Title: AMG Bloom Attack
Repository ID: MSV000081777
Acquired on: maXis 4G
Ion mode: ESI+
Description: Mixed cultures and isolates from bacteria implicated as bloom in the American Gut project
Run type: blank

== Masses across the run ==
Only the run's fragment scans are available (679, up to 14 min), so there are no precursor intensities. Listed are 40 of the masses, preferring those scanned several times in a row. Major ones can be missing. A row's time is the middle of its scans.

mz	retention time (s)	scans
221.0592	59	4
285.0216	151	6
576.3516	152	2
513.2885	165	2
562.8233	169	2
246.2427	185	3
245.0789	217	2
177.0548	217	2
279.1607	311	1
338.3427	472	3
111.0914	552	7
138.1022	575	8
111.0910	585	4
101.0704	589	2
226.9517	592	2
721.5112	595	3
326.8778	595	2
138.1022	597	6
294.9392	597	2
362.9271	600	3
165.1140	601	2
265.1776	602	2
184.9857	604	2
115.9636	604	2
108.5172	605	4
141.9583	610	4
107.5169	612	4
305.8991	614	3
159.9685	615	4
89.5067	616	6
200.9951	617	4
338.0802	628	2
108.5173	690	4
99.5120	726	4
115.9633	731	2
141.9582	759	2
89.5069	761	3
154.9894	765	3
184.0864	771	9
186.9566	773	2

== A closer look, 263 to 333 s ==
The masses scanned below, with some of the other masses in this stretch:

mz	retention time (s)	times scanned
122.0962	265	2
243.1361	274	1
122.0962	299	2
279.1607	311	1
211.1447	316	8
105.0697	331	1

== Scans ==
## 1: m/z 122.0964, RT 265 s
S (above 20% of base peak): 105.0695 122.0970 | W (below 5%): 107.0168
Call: The ion is C8H12N+. Class: Benzene and substituted derivatives.
Peaks: 122.0970: C8H12N+ precursor; 105.0695: C8H9+ loss of NH3

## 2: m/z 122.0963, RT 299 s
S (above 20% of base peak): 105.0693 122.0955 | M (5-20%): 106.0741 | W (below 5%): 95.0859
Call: The ion is C8H12N+. Class: Benzene and substituted derivatives.
Peaks: 122.0955: C8H12N+ precursor; 105.0693: C8H9+ loss of NH3; 95.0859: C7H11+ loss of HCN

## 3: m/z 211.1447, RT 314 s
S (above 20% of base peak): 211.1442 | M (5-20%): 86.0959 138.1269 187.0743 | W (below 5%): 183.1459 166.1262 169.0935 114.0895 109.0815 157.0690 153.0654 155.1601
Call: Ion C11H19N2O2+, likely [M+H]+ of C11H18N2O2; structure open. Class: Carboxylic acids and derivatives.
Candidates for C11H18N2O2 [M+H]+, with the chance of each: Cyclo(proline-leucine), CC(C)CC1NC(=O)C2CCCN2C1=O: 0.45; CCCCC1NC(=O)C2CCCN2C1=O: 0.07; none of these: 0.48
Peaks: 211.1442: C11H19N2O2+ precursor; 153.0654: C7H9N2O2+ loss of C4H10; 138.1269: C9H16N+ loss of C2H3NO2; 114.0895: C6H12NO+ loss of C5H7NO; 86.0959: C5H12N+

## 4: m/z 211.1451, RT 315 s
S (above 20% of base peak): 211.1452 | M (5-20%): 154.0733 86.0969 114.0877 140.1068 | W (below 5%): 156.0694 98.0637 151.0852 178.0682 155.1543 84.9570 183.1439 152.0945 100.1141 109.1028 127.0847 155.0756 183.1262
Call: [M+H]+ of C11H18N2O2: Cyclo(proline-leucine), CC(C)CC1NC(=O)C2CCCN2C1=O, or an isomer much like it. Class: Carboxylic acids and derivatives.
Candidates for C11H18N2O2 [M+H]+, with the chance of each: Cyclo(proline-leucine), CC(C)CC1NC(=O)C2CCCN2C1=O: 0.44; none of these: 0.56
Peaks: 211.1452: C11H19N2O2+ precursor; 155.1543: C9H19N2+ loss of C2O2; 151.0852: C8H11N2O+ loss of C3H8O; 140.1068: C8H14NO+ loss of C3H5NO; 127.0847: C6H11N2O+ loss of C5H8O; 86.0969: C5H12N+

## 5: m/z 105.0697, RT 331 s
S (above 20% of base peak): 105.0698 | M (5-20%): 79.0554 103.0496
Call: The ion is C8H9+.
Candidates for C8H10O [M+H-H2O]+, with the chance of each: 1-Phenylethanol, CC(O)c1ccccc1: 0.29; 1-ethenylcyclohexa-2,4-dien-1-ol, C=CC1(O)C=CC=CC1: 0.04; none of these: 0.67
Peaks: 105.0698: C8H9+ precursor; 79.0554: C6H7+ loss of C2H2

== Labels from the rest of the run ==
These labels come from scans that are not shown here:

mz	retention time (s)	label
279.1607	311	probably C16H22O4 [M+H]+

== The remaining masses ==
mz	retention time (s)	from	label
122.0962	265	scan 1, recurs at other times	C8H12N+ (perhaps background, or a peak's tail)
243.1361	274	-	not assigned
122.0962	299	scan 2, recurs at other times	C8H12N+ (perhaps background, or a peak's tail)
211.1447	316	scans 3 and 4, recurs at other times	Cyclo(proline-leucine) or an isomer, C11H18N2O2 [M+H]+ (perhaps background, or a peak's tail)
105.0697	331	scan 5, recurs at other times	C8H9+ (perhaps background, or a peak's tail)